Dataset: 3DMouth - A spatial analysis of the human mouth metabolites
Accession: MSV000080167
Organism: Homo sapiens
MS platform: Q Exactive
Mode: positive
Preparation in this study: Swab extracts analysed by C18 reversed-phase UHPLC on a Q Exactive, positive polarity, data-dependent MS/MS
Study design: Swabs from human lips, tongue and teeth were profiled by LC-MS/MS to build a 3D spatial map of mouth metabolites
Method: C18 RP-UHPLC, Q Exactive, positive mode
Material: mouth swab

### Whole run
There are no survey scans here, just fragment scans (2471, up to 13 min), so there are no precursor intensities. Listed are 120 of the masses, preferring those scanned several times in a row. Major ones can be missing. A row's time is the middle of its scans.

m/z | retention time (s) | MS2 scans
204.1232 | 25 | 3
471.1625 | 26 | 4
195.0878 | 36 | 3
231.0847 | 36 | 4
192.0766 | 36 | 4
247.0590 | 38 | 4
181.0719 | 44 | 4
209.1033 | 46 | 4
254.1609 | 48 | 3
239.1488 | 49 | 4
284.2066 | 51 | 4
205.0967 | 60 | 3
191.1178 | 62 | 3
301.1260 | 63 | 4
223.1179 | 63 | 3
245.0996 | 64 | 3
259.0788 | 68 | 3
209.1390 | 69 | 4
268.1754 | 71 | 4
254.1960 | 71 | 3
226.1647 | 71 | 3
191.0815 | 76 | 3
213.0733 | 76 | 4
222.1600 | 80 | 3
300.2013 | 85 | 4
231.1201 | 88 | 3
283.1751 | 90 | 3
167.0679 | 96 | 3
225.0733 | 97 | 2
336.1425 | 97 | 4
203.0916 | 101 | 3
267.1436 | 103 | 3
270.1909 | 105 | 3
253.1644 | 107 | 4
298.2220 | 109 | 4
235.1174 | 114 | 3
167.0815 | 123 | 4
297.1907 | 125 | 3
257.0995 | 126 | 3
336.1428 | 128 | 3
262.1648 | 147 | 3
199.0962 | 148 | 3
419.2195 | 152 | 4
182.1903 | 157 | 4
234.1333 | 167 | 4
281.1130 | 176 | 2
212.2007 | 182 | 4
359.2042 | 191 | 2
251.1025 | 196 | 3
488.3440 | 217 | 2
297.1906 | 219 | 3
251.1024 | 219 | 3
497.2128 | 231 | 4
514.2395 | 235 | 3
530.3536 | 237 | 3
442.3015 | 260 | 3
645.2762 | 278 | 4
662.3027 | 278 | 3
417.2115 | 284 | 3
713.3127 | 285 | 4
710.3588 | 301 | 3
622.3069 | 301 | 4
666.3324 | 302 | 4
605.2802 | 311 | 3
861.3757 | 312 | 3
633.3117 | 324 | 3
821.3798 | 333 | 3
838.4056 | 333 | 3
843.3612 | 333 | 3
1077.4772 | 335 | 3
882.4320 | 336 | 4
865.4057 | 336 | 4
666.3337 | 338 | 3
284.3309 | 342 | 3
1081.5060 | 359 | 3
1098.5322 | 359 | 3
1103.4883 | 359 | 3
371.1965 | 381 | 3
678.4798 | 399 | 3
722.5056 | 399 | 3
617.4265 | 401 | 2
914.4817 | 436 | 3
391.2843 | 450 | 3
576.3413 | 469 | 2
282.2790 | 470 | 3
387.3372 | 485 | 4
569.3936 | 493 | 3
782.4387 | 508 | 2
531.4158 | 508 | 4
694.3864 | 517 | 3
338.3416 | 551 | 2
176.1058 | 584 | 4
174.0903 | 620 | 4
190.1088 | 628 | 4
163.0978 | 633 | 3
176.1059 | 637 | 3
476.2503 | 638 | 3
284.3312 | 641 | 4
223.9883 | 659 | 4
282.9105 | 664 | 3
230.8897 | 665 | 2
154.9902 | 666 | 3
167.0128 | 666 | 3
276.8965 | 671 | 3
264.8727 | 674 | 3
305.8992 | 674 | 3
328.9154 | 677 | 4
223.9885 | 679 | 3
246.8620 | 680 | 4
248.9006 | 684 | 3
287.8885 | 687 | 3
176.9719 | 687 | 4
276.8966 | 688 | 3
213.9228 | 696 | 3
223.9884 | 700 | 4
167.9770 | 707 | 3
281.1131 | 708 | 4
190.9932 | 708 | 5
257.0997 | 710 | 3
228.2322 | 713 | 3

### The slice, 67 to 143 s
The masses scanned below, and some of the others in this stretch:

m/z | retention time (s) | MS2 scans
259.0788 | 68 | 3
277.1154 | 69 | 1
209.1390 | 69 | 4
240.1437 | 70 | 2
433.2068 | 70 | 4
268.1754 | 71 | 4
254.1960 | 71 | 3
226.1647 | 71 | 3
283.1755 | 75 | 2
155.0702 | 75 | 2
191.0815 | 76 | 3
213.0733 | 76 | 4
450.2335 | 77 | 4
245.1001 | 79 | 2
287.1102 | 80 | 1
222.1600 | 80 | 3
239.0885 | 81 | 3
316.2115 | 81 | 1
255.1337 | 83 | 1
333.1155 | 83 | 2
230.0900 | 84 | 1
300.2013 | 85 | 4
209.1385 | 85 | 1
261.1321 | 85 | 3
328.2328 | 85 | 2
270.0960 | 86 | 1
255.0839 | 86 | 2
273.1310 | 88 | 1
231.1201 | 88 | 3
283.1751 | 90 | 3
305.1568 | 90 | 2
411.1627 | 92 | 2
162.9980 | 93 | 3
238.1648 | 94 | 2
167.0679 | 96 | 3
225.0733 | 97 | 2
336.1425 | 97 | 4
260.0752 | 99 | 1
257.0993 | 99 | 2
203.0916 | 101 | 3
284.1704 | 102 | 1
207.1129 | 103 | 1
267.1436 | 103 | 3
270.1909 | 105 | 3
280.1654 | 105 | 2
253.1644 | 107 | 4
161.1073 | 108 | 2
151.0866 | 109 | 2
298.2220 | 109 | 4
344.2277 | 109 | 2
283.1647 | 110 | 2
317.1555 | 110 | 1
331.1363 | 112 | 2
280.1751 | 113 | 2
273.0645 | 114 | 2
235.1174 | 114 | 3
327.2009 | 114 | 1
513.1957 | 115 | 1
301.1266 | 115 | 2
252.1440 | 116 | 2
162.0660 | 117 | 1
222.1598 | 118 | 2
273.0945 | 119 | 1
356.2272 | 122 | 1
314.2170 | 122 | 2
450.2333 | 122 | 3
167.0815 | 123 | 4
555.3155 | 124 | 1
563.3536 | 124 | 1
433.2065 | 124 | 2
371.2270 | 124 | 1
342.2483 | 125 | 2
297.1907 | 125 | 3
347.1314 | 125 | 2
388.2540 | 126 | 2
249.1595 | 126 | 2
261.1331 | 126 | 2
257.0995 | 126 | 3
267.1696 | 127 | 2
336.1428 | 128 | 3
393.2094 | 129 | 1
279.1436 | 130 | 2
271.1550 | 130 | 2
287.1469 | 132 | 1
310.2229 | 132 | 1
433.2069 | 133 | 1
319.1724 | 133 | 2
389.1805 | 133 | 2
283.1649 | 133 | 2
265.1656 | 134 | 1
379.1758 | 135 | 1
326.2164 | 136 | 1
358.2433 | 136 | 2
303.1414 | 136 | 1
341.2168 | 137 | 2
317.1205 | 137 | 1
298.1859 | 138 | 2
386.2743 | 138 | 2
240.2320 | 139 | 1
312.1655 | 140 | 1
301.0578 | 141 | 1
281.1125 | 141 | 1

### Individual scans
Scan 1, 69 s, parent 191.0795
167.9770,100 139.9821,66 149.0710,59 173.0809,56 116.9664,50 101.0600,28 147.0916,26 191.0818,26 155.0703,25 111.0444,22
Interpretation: Small ions: 147.0916 C9H11N2+, 111.0444 C6H7O2+, 101.0600 C5H9O2+.

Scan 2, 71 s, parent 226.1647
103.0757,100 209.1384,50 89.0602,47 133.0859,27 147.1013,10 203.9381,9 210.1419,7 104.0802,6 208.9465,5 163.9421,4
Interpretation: Likely COCCOCCOCCOCCO (C9H20O5, [M+NH4]+). Class: Organooxygen compounds.
Ranked candidates for C9H20O5 [M+NH4]+:
  COCCOCCOCCOCCO: 0.81
  not listed: 0.19
Peak formulas, by exact mass:
  209.1384 C9H21O5+ (NH3 lost)
  147.1013 C7H15O3+ (piece *CCOCCOCCOC)
  103.0757 C5H11O2+ (piece *CCOCCOC)
  89.0602 C4H9O2+

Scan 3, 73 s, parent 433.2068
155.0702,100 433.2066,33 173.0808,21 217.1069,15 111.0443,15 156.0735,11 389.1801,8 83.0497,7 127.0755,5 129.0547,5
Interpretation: Tentatively 1,4,7,14,17,20-hexaoxacyclohexacosane-8,13,21,26-tetrone, O=C1CCCCC(=O)OCCOCCOC(=O)CCCCC(=O)OCCOCCO1 (C20H32O10, [M+H]+). Class: Carboxylic acids and derivatives.
Ranked candidates for C20H32O10 [M+H]+:
  1,4,7,14,17,20-hexaoxacyclohexacosane-8,13,21,26-tetrone, O=C1CCCCC(=O)OCCOCCOC(=O)CCCCC(=O)OCCOCCO1: 0.67
  not listed: 0.33
Peak formulas, by exact mass:
  433.2066 precursor
  389.1801 C18H29O9+ (C2H4O lost)
  217.1069 C10H17O5+
  173.0808 C8H13O4+
  129.0547 C6H9O3+
  127.0755 C7H11O2+
  111.0443 C6H7O2+
  83.0497 C5H7O+

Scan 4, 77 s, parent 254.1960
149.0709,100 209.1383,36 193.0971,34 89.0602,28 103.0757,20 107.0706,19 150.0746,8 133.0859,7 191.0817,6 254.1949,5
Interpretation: Best ion formula, uncertain: C11H28NO5+. A better scan would help confirm this. Some main peaks are unassigned, so the spectrum may be mixed.

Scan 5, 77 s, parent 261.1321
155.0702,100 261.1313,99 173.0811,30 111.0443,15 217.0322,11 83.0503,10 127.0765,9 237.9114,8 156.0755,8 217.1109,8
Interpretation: Probably not a sample metabolite as such: magnesium adduct ion, MgC12H19N3O2+.

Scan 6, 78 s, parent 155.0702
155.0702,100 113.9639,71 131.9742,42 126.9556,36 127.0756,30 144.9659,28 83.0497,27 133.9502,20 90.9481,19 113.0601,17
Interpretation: Best ion formula, uncertain: C8H11O3+. A better scan would help confirm this. Some main peaks are unassigned, so the spectrum may be mixed.

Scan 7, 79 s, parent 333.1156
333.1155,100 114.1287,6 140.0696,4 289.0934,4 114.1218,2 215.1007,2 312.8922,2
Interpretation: Best ion formula, uncertain: C12H22NaO9+. A better scan would help confirm this.

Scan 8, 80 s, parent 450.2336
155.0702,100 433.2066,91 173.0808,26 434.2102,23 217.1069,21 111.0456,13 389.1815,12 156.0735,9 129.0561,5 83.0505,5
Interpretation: Likely 1,4,7,14,17,20-hexaoxacyclohexacosane-8,13,21,26-tetrone, O=C1CCCCC(=O)OCCOCCOC(=O)CCCCC(=O)OCCOCCO1 (C20H32O10, [M+NH4]+). Class: Carboxylic acids and derivatives.
Ranked candidates for C20H32O10 [M+NH4]+:
  1,4,7,14,17,20-hexaoxacyclohexacosane-8,13,21,26-tetrone, O=C1CCCCC(=O)OCCOCCOC(=O)CCCCC(=O)OCCOCCO1: 0.74
  not listed: 0.26
Peak formulas, by exact mass:
  433.2066 C20H33O10+ (NH3 lost)
  389.1815 C18H29O9+ (C2H7NO lost)
  217.1069 C10H17O5+
  173.0808 C8H13O4+

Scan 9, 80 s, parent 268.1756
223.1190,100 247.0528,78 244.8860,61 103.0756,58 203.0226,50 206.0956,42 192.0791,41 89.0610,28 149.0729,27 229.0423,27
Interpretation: Composition C11H26NO6+; not identified further. A better scan would help confirm this. Some main peaks are unassigned, so the spectrum may be mixed.

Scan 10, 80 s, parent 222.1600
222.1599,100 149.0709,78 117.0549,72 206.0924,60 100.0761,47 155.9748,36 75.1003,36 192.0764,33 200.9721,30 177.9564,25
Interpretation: Ion C12H20N3O+, likely [M+H]+ of C12H19N3O; structure open. Some main peaks are unassigned, so the spectrum may be mixed.

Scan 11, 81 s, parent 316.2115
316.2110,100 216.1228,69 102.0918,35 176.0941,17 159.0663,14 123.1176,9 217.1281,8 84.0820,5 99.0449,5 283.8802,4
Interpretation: Tentatively COC(=O)CCC(=O)OCCN1C(C)(C)CC(O)CC1(C)C (C16H29NO5, [M+H]+).
Ranked candidates for C16H29NO5 [M+H]+:
  COC(=O)CCC(=O)OCCN1C(C)(C)CC(O)CC1(C)C: 0.63
  C=C(CC(=O)OC)OOCCN1C(C)(C)CC(O)CC1(C)C: 0.06
  COC(=O)CCC(=O)OCCN1C(C)(C)CCC(O)C1(C)C: 0.03
  not listed: 0.28
Peak formulas, by exact mass:
  316.2110 precursor
  216.1228 C10H18NO4+
  159.0663 C7H11O4+
  123.1176 C9H15+
  102.0918 C5H12NO+
  99.0449 C5H7O2+

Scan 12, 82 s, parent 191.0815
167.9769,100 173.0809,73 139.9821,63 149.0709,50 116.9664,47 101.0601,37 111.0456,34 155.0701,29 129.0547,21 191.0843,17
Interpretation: Mass differences fit C2H2O to 149.0709.

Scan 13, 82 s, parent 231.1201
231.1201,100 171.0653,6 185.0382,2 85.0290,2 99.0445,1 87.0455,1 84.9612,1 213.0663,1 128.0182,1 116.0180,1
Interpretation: Composition C9H20NaO5+; not identified further. Another ion of the same compound would help confirm this.

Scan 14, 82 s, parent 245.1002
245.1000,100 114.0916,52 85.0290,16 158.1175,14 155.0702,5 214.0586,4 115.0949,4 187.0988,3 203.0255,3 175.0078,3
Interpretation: Small ions: 114.0916 C6H12NO+.

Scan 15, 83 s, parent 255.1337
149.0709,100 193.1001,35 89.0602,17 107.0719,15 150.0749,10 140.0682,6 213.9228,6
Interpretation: Best ion formula, uncertain: C12H19N2O4+. The call may need more than this one scan.
Ranked candidates for C12H18N2O4 [M+H]+:
  Cc1ccc(NC(=O)OCCOCCO)cc1N: 0.11
  Cc1ccc(N)cc1NC(=O)OCCOCCO: 0.08
  not listed: 0.81
Peak formulas, by exact mass:
  149.0709 C8H9N2O+
  89.0602 C4H9O2+

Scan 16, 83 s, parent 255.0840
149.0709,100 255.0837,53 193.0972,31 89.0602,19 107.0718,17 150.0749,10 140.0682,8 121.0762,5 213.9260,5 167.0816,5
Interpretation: Best ion formula, uncertain: C10H16NaO6+. Another ion of the same compound would help confirm this. Some main peaks are unassigned, so the spectrum may be mixed.

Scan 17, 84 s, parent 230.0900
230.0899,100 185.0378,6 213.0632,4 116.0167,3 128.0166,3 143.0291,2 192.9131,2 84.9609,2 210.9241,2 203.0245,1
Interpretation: Composition C10H13N3NaO2+; not identified further. Another ion of the same compound would help confirm this.

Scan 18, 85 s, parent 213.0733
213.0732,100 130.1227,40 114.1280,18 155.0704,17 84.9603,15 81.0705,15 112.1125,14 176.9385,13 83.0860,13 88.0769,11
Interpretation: Best ion formula, uncertain: C8H14NaO5+. A better scan would help confirm this.

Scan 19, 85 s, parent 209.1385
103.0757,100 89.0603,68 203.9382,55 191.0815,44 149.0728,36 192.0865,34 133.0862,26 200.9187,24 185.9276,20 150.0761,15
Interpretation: Tentatively COCCOCCOCCOCCO or a related isomer (C9H20O5, [M+H]+). Some main peaks are unassigned, so the spectrum may be mixed.

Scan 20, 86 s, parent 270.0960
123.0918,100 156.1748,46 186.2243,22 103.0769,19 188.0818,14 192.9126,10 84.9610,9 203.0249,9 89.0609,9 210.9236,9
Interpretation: Small ions: 123.0918 C7H11N2+.

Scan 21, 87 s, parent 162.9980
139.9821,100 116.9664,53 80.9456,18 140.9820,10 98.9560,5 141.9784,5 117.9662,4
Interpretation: Likely inorganic or metal-containing ion.

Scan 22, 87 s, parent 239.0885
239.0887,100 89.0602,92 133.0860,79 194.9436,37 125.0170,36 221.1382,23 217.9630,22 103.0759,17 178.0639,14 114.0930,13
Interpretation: Tentatively Lactone G (AA-DEG), O=C1CCCCC(=O)OCCOCCO1 (C10H16O5, [M+Na]+). Another ion of the same compound would help confirm this.
Peak formulas, by exact mass:
  239.0887 precursor
  103.0759 C5H11O2+
  89.0602 C4H9O2+

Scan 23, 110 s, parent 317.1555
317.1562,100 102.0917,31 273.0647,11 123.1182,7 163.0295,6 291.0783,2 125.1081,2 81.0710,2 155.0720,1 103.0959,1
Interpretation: Small ions: 125.1081 C7H13N2+, 102.0917 C5H12NO+.

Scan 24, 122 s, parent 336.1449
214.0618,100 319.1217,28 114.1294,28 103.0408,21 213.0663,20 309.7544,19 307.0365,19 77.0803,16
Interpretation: Unknown.

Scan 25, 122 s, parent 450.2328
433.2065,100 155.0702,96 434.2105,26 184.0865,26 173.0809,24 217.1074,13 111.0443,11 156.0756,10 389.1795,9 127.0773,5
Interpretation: Likely 1,4,7,14,17,20-hexaoxacyclohexacosane-8,13,21,26-tetrone, O=C1CCCCC(=O)OCCOCCOC(=O)CCCCC(=O)OCCOCCO1 (C20H32O10, [M+NH4]+). Class: Carboxylic acids and derivatives.
Ranked candidates for C20H32O10 [M+NH4]+:
  1,4,7,14,17,20-hexaoxacyclohexacosane-8,13,21,26-tetrone, O=C1CCCCC(=O)OCCOCCOC(=O)CCCCC(=O)OCCOCCO1: 0.73
  not listed: 0.27
Peak formulas, by exact mass:
  433.2065 C20H33O10+ (NH3 lost)
  217.1074 C10H17O5+
  173.0809 C8H13O4+
  111.0443 C6H7O2+

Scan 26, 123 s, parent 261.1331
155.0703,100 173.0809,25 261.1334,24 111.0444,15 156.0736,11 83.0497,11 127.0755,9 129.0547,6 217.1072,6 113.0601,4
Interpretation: Probably not a sample metabolite as such: magnesium adduct ion, MgC12H19N3O2+.

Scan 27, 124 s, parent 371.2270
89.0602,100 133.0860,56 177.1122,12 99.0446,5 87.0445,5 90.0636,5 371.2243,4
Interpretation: Best structure, with high confidence: Octaethylene glycol, OCCOCCOCCOCCOCCOCCOCCOCCO (C16H34O9, [M+H]+). Class: Organooxygen compounds.
Ranked candidates for C16H34O9 [M+H]+:
  Octaethylene glycol, OCCOCCOCCOCCOCCOCCOCCOCCO: 0.92
  not listed: 0.08
Peak formulas, by exact mass:
  371.2243 precursor
  177.1122 C8H17O4+ (piece *CCOCCOCCOCCO)
  99.0446 C5H7O2+
  89.0602 C4H9O2+ (piece *CCOCCO)
  87.0445 C4H7O2+

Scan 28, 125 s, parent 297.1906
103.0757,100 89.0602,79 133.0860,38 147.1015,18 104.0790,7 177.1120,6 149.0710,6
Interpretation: Tentatively hexaethylene glycol monomethyl ether, COCCOCCOCCOCCOCCOCCO or a related isomer (C13H28O7, [M+H]+). Class: Organooxygen compounds.
Ranked candidates for C13H28O7 [M+H]+:
  hexaethylene glycol monomethyl ether, COCCOCCOCCOCCOCCOCCO: 0.45
  not listed: 0.55
Peak formulas, by exact mass:
  177.1120 C8H17O4+
  147.1015 C7H15O3+
  103.0757 C5H11O2+
  89.0602 C4H9O2+

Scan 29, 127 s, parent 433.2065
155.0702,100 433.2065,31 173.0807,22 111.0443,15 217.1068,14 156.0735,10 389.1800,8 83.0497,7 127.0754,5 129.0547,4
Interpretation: Tentatively 1,4,7,14,17,20-hexaoxacyclohexacosane-8,13,21,26-tetrone, O=C1CCCCC(=O)OCCOCCOC(=O)CCCCC(=O)OCCOCCO1 (C20H32O10, [M+H]+). Class: Carboxylic acids and derivatives.
Ranked candidates for C20H32O10 [M+H]+:
  1,4,7,14,17,20-hexaoxacyclohexacosane-8,13,21,26-tetrone, O=C1CCCCC(=O)OCCOCCOC(=O)CCCCC(=O)OCCOCCO1: 0.67
  not listed: 0.33
Peak formulas, by exact mass:
  433.2065 precursor
  389.1800 C18H29O9+ (C2H4O lost)
  217.1068 C10H17O5+
  173.0807 C8H13O4+
  129.0547 C6H9O3+
  127.0754 C7H11O2+
  111.0443 C6H7O2+
  83.0497 C5H7O+

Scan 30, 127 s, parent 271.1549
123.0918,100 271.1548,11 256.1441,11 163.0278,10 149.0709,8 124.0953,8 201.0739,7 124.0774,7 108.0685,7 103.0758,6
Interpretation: Best ion formula, uncertain: C15H19N4O+.
Ranked candidates for C15H18N4O [M+H]+:
  1,3-bis(5-amino-2-methylphenyl)urea, Cc1ccc(N)cc1NC(=O)Nc1cc(N)ccc1C: 0.23
  1,3-bis(3-amino-4-methylphenyl)urea, Cc1ccc(NC(=O)Nc2ccc(C)c(N)c2)cc1N: 0.07
  not listed: 0.70
Peak formulas, by exact mass:
  271.1548 precursor
  149.0709 C8H9N2O+
  123.0918 C7H11N2+

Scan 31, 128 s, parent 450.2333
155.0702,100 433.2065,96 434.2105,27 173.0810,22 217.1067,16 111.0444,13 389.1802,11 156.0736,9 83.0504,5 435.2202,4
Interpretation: Likely 1,4,7,14,17,20-hexaoxacyclohexacosane-8,13,21,26-tetrone, O=C1CCCCC(=O)OCCOCCOC(=O)CCCCC(=O)OCCOCCO1 (C20H32O10, [M+NH4]+). Class: Carboxylic acids and derivatives.
Ranked candidates for C20H32O10 [M+NH4]+:
  1,4,7,14,17,20-hexaoxacyclohexacosane-8,13,21,26-tetrone, O=C1CCCCC(=O)OCCOCCOC(=O)CCCCC(=O)OCCOCCO1: 0.74
  not listed: 0.26
Peak formulas, by exact mass:
  433.2065 C20H33O10+ (NH3 lost)
  389.1802 C18H29O9+ (C2H7NO lost)
  217.1067 C10H17O5+
  173.0810 C8H13O4+
  111.0444 C6H7O2+

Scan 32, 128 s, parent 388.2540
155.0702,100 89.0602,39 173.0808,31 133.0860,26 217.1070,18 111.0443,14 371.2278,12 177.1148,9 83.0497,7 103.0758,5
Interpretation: Appears at about the same time as scan 27, and the two masses fit one molecule, C16H34O9, as [M+H]+ there and [M+NH4]+ here. Tentatively Octaethylene glycol, OCCOCCOCCOCCOCCOCCOCCOCCO (C16H34O9, [M+NH4]+). Class: Organooxygen compounds.
Ranked candidates for C16H34O9 [M+NH4]+:
  Octaethylene glycol, OCCOCCOCCOCCOCCOCCOCCOCCO: 0.53
  not listed: 0.47
Peak formulas, by exact mass:
  371.2278 C16H35O9+ (NH3 lost)
  173.0808 C8H13O4+
  111.0443 C6H7O2+
  103.0758 C5H11O2+
  89.0602 C4H9O2+
  83.0497 C5H7O+

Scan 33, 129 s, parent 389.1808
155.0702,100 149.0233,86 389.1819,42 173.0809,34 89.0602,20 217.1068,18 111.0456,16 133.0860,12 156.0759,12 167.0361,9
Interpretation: Tentatively 1,4,7,14,17-pentaoxacyclotricosane-8,13,18,23-tetrone, O=C1CCCCC(=O)OCCOC(=O)CCCCC(=O)OCCOCCO1 (C18H28O9, [M+H]+).
Ranked candidates for C18H28O9 [M+H]+:
  1,4,7,14,17-pentaoxacyclotricosane-8,13,18,23-tetrone, O=C1CCCCC(=O)OCCOC(=O)CCCCC(=O)OCCOCCO1: 0.64
  not listed: 0.36
Peak formulas, by exact mass:
  389.1819 precursor
  217.1068 C10H17O5+
  173.0809 C8H13O4+
  149.0233 C8H5O3+
  89.0602 C4H9O2+

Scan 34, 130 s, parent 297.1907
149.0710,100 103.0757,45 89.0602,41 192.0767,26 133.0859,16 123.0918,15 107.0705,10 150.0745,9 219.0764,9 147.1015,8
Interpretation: Composition C13H29O7+; not identified further. A better scan would help confirm this. Some main peaks are unassigned, so the spectrum may be mixed.

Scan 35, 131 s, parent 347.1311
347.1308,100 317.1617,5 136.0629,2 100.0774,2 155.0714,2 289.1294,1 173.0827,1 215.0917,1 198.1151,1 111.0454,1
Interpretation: Composition C13H24NaO9+; not identified further. Another ion of the same compound would help confirm this.

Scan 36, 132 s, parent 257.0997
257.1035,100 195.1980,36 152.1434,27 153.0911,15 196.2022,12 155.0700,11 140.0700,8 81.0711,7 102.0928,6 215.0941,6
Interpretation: Unknown.

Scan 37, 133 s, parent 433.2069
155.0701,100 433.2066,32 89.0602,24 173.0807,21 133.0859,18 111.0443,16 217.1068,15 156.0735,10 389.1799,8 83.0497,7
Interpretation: Tentatively 1,4,7,14,17,20-hexaoxacyclohexacosane-8,13,21,26-tetrone, O=C1CCCCC(=O)OCCOCCOC(=O)CCCCC(=O)OCCOCCO1 (C20H32O10, [M+H]+). Class: Carboxylic acids and derivatives.
Ranked candidates for C20H32O10 [M+H]+:
  1,4,7,14,17,20-hexaoxacyclohexacosane-8,13,21,26-tetrone, O=C1CCCCC(=O)OCCOCCOC(=O)CCCCC(=O)OCCOCCO1: 0.65
  not listed: 0.35
Peak formulas, by exact mass:
  433.2066 precursor
  389.1799 C18H29O9+ (C2H4O lost)
  217.1068 C10H17O5+
  173.0807 C8H13O4+
  111.0443 C6H7O2+
  89.0602 C4H9O2+
  83.0497 C5H7O+

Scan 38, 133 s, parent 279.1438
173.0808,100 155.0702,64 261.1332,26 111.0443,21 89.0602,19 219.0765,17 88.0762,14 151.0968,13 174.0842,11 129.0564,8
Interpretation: Tentatively O=C(CCCCC(=O)OCCOCCO)OCCO or a related isomer (C12H22O7, [M+H]+). Class: Fatty Acyls.
Ranked candidates for C12H22O7 [M+H]+:
  O=C(CCCCC(=O)OCCOCCO)OCCO: 0.27
  6-[2-[2-(2-hydroxyethoxy)ethoxy]ethoxy]-6-oxohexanoic acid, O=C(O)CCCCC(=O)OCCOCCOCCO: 0.03
  not listed: 0.70
Peak formulas, by exact mass:
  261.1332 C12H21O6+ (H2O lost)
  173.0808 C8H13O4+
  151.0968 C6H15O4+
  111.0443 C6H7O2+
  89.0602 C4H9O2+

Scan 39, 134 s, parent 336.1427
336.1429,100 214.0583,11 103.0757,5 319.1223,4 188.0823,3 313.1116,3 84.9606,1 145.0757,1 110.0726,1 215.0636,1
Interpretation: Best ion formula, uncertain: C16H19N5NaO2+. Another ion of the same compound would help confirm this.
Peak formulas, by exact mass:
  336.1429 precursor
  214.0583 C9H9N3NaO2+
  188.0823 C10H10N3O+
  145.0757 C9H9N2+
  103.0757 C5H11O2+

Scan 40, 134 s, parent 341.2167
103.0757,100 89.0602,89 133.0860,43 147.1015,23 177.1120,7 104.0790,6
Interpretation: Tentatively COCCOCCOCCOCCOCCOCCOCCO or a related isomer (C15H32O8, [M+H]+). Class: Organooxygen compounds.
Ranked candidates for C15H32O8 [M+H]+:
  COCCOCCOCCOCCOCCOCCOCCO: 0.41
  not listed: 0.59
Peak formulas, by exact mass:
  177.1120 C8H17O4+
  147.1015 C7H15O3+
  103.0757 C5H11O2+
  89.0602 C4H9O2+

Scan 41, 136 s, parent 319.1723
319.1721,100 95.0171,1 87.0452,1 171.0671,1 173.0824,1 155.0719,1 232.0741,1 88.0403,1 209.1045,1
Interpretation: Best ion formula, uncertain: C13H28NaO7+. Another ion of the same compound would help confirm this.

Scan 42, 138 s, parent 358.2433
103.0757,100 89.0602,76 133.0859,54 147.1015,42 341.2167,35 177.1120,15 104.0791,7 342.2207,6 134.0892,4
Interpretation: Likely COCCOCCOCCOCCOCCOCCOCCO (C15H32O8, [M+NH4]+). Class: Organooxygen compounds.
Ranked candidates for C15H32O8 [M+NH4]+:
  COCCOCCOCCOCCOCCOCCOCCO: 0.76
  not listed: 0.24
Peak formulas, by exact mass:
  341.2167 C15H33O8+ (NH3 lost)
  177.1120 C8H17O4+
  147.1015 C7H15O3+ (piece *CCOCCOCCOC)
  103.0757 C5H11O2+ (piece *CCOCCOC)
  89.0602 C4H9O2+

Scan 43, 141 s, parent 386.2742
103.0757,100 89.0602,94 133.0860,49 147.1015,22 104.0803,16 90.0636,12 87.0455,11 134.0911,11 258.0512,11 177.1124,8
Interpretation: Tentatively 1,3-bis[2-[2-(2-methoxyethoxy)ethoxy]ethoxy]propane, COCCOCCOCCOCCCOCCOCCOCCOC or a related isomer (C17H36O8, [M+NH4]+). Class: Organooxygen compounds. A better scan would help confirm this.
Peak formulas, by exact mass:
  177.1124 C8H17O4+
  147.1015 C7H15O3+
  103.0757 C5H11O2+
  89.0602 C4H9O2+

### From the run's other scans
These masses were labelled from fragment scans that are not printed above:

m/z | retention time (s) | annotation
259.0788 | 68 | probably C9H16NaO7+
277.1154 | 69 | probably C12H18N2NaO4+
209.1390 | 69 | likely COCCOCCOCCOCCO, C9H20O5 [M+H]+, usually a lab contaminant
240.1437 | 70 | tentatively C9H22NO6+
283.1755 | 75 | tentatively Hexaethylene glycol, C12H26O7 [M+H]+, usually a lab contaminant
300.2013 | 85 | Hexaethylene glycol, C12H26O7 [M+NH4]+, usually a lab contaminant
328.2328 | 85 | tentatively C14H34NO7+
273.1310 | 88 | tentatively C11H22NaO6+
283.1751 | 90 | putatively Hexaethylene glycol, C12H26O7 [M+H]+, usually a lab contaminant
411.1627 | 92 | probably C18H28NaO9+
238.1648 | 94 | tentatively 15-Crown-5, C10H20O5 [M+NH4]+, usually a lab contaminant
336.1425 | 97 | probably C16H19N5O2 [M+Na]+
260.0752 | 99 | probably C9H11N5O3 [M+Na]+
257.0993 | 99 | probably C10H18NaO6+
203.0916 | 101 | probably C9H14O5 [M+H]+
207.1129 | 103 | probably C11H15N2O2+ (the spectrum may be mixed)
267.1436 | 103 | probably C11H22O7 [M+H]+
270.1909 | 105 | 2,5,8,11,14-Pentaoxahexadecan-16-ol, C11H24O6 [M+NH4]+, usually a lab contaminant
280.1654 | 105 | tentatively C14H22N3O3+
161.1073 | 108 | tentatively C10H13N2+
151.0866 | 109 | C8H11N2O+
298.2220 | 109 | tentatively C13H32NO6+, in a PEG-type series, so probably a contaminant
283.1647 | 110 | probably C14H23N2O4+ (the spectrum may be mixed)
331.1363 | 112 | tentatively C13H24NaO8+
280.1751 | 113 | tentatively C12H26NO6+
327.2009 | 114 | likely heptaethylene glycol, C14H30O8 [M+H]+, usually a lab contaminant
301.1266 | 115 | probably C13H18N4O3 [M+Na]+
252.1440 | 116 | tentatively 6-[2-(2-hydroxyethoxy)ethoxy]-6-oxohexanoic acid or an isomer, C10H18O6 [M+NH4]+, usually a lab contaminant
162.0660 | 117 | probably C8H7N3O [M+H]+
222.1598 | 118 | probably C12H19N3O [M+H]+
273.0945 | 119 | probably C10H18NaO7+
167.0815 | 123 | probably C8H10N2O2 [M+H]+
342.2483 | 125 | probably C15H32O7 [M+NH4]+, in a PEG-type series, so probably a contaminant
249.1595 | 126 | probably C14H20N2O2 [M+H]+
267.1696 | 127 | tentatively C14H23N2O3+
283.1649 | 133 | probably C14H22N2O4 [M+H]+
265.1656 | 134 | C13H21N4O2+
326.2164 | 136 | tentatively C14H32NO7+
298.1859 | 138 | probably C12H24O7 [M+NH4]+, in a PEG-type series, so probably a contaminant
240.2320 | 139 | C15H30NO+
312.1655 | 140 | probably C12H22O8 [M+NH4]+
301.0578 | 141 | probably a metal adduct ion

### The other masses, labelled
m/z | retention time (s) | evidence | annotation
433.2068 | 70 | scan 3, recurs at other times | tentatively 1,4,7,14,17,20-hexaoxacyclohexacosane-8,13,21,26-tetrone, C20H32O10 [M+H]+, usually a lab contaminant (perhaps background, or a peak's tail)
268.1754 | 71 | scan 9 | probably C11H26NO6+ (the spectrum may be mixed)
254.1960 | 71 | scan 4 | tentatively C11H28NO5+ (the spectrum may be mixed)
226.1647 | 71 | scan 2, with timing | probably [M+NH4]+ of the molecule that gives 209.1390 (likely COCCOCCOCCOCCO), usually a lab contaminant
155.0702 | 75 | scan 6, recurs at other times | tentatively C8H11O3+ (the spectrum may be mixed) (perhaps background, or a peak's tail)
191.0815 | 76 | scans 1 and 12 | unknown
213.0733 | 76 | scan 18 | tentatively C8H14NaO5+
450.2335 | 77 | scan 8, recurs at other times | likely 1,4,7,14,17,20-hexaoxacyclohexacosane-8,13,21,26-tetrone, C20H32O10 [M+NH4]+, usually a lab contaminant (perhaps background, or a peak's tail)
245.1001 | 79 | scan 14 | unknown
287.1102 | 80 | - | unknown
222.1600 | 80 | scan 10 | probably C12H19N3O [M+H]+ (the spectrum may be mixed)
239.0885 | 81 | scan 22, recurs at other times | tentatively Lactone G (AA-DEG), C10H16O5 [M+Na]+, usually a lab contaminant (perhaps background, or a peak's tail)
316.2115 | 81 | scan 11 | tentatively COC(=O)CCC(=O)OCCN1C(C)(C)CC(O)CC1(C)C, C16H29NO5 [M+H]+, usually a lab contaminant
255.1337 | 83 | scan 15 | tentatively C12H19N2O4+
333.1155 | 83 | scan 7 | tentatively C12H22NaO9+
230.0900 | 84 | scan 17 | probably C10H13N3NaO2+
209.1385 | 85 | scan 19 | tentatively COCCOCCOCCOCCO or an isomer, C9H20O5 [M+H]+ (the spectrum may be mixed), usually a lab contaminant
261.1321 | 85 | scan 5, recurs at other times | probably a magnesium adduct ion (perhaps background, or a peak's tail)
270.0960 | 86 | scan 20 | unknown
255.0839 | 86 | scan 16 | tentatively C10H16NaO6+ (the spectrum may be mixed)
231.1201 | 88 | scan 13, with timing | probably [M+Na]+ of the molecule that gives 209.1385 (tentatively COCCOCCOCCOCCO or an isomer), usually a lab contaminant
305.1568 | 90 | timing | probably [M+Na]+ of the molecule that gives 283.1751 (putatively Hexaethylene glycol), usually a lab contaminant
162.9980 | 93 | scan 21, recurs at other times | probably an inorganic or metal-containing ion (perhaps background, or a peak's tail)
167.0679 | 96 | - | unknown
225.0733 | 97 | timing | probably [M+Na]+ of the molecule that gives 203.0916 (C9H14O5)
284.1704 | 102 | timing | probably [M+NH4]+ of the molecule that gives 267.1436 (C11H22O7)
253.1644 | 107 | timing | probably [M+H]+ of the molecule that gives 270.1909 (2,5,8,11,14-Pentaoxahexadecan-16-ol), usually a lab contaminant
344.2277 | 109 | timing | probably [M+NH4]+ of the molecule that gives 327.2009 (likely heptaethylene glycol), usually a lab contaminant
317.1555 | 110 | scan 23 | unknown
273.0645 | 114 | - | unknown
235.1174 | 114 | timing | probably [M+H]+ of the molecule that gives 252.1440 (C10H18O6), usually a lab contaminant
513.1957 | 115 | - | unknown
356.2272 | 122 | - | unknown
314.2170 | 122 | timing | probably [M+NH4]+ of the molecule that gives 297.1907 (tentatively hexaethylene glycol monomethyl ether or an isomer), usually a lab contaminant
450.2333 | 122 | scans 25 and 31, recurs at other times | likely 1,4,7,14,17,20-hexaoxacyclohexacosane-8,13,21,26-tetrone, C20H32O10 [M+NH4]+, usually a lab contaminant (perhaps background, or a peak's tail)
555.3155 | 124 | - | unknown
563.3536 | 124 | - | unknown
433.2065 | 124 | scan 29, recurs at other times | tentatively 1,4,7,14,17,20-hexaoxacyclohexacosane-8,13,21,26-tetrone, C20H32O10 [M+H]+, usually a lab contaminant (perhaps background, or a peak's tail)
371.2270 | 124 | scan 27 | Octaethylene glycol, C16H34O9 [M+H]+, usually a lab contaminant
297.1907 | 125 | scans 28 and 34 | tentatively hexaethylene glycol monomethyl ether or an isomer, C13H28O7 [M+H]+, usually a lab contaminant
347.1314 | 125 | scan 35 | probably C13H24NaO9+
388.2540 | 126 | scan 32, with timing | probably [M+NH4]+ of the molecule that gives 371.2270 (Octaethylene glycol), usually a lab contaminant
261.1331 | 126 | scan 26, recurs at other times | probably a magnesium adduct ion (perhaps background, or a peak's tail)
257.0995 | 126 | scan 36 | unknown
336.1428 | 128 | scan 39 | tentatively C16H19N5NaO2+
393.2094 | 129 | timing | probably [M+Na]+ of the molecule that gives 371.2270 (Octaethylene glycol), usually a lab contaminant
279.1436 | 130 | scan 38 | tentatively O=C(CCCCC(=O)OCCOCCO)OCCO or an isomer, C12H22O7 [M+H]+, usually a lab contaminant
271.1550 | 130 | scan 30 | tentatively C15H19N4O+
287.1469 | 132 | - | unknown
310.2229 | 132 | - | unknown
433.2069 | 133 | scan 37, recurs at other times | tentatively 1,4,7,14,17,20-hexaoxacyclohexacosane-8,13,21,26-tetrone, C20H32O10 [M+H]+, usually a lab contaminant (perhaps background, or a peak's tail)
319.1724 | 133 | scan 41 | tentatively C13H28NaO7+
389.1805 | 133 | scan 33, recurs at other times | tentatively 1,4,7,14,17-pentaoxacyclotricosane-8,13,18,23-tetrone, C18H28O9 [M+H]+, usually a lab contaminant (perhaps background, or a peak's tail)
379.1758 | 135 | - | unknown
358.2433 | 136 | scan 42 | likely COCCOCCOCCOCCOCCOCCOCCO, C15H32O8 [M+NH4]+, usually a lab contaminant
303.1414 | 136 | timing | probably [M+Na]+ of the molecule that gives 298.1859 (C12H24O7), in a PEG-type series, so probably a contaminant
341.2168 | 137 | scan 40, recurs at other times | tentatively COCCOCCOCCOCCOCCOCCOCCO or an isomer, C15H32O8 [M+H]+, usually a lab contaminant (perhaps background, or a peak's tail)
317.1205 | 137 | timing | probably [M+Na]+ of the molecule that gives 312.1655 (C12H22O8)
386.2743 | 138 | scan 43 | tentatively 1,3-bis[2-[2-(2-methoxyethoxy)ethoxy]ethoxy]propane or an isomer, C17H36O8 [M+NH4]+, usually a lab contaminant
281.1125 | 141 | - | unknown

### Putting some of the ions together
- At 69 s, 2 masses probably come from one molecule, likely COCCOCCOCCOCCO (C9H20O5), usually a lab contaminant: 209.1390 [M+H]+ and 226.1647 [M+NH4]+.
- At 85 s, 2 masses probably come from one molecule, tentatively COCCOCCOCCOCCO or an isomer (C9H20O5), usually a lab contaminant: 209.1385 [M+H]+ and 231.1201 [M+Na]+.
- At 90 s, 2 masses probably come from one molecule, putatively Hexaethylene glycol (C12H26O7), usually a lab contaminant: 283.1751 [M+H]+ and 305.1568 [M+Na]+.
- At 101 s, 2 masses probably come from one molecule, C9H14O5: 203.0916 [M+H]+ and 225.0733 [M+Na]+.
- At 103 s, 2 masses probably come from one molecule, C11H22O7: 267.1436 [M+H]+ and 284.1704 [M+NH4]+.
- At 105 s, 2 masses probably come from one molecule, 2,5,8,11,14-Pentaoxahexadecan-16-ol (C11H24O6), usually a lab contaminant: 270.1909 [M+NH4]+ and 253.1644 [M+H]+.
- At 114 s, 2 masses probably come from one molecule, likely heptaethylene glycol (C14H30O8), usually a lab contaminant: 327.2009 [M+H]+ and 344.2277 [M+NH4]+.
- At 116 s, 2 masses probably come from one molecule, tentatively 6-[2-(2-hydroxyethoxy)ethoxy]-6-oxohexanoic acid or an isomer (C10H18O6), usually a lab contaminant: 252.1440 [M+NH4]+ and 235.1174 [M+H]+.
- At 124 s, 3 masses probably come from one molecule, Octaethylene glycol (C16H34O9), usually a lab contaminant: 371.2270 [M+H]+, 393.2094 [M+Na]+ and 388.2540 [M+NH4]+.
- At 125 s, 2 masses probably come from one molecule, tentatively hexaethylene glycol monomethyl ether or an isomer (C13H28O7), usually a lab contaminant: 297.1907 [M+H]+ and 314.2170 [M+NH4]+.
- At 138 s, 2 masses probably come from one molecule, C12H24O7, in a PEG-type series, so probably a contaminant: 298.1859 [M+NH4]+ and 303.1414 [M+Na]+.
- At 140 s, 2 masses probably come from one molecule, C12H22O8: 312.1655 [M+NH4]+ and 317.1205 [M+Na]+.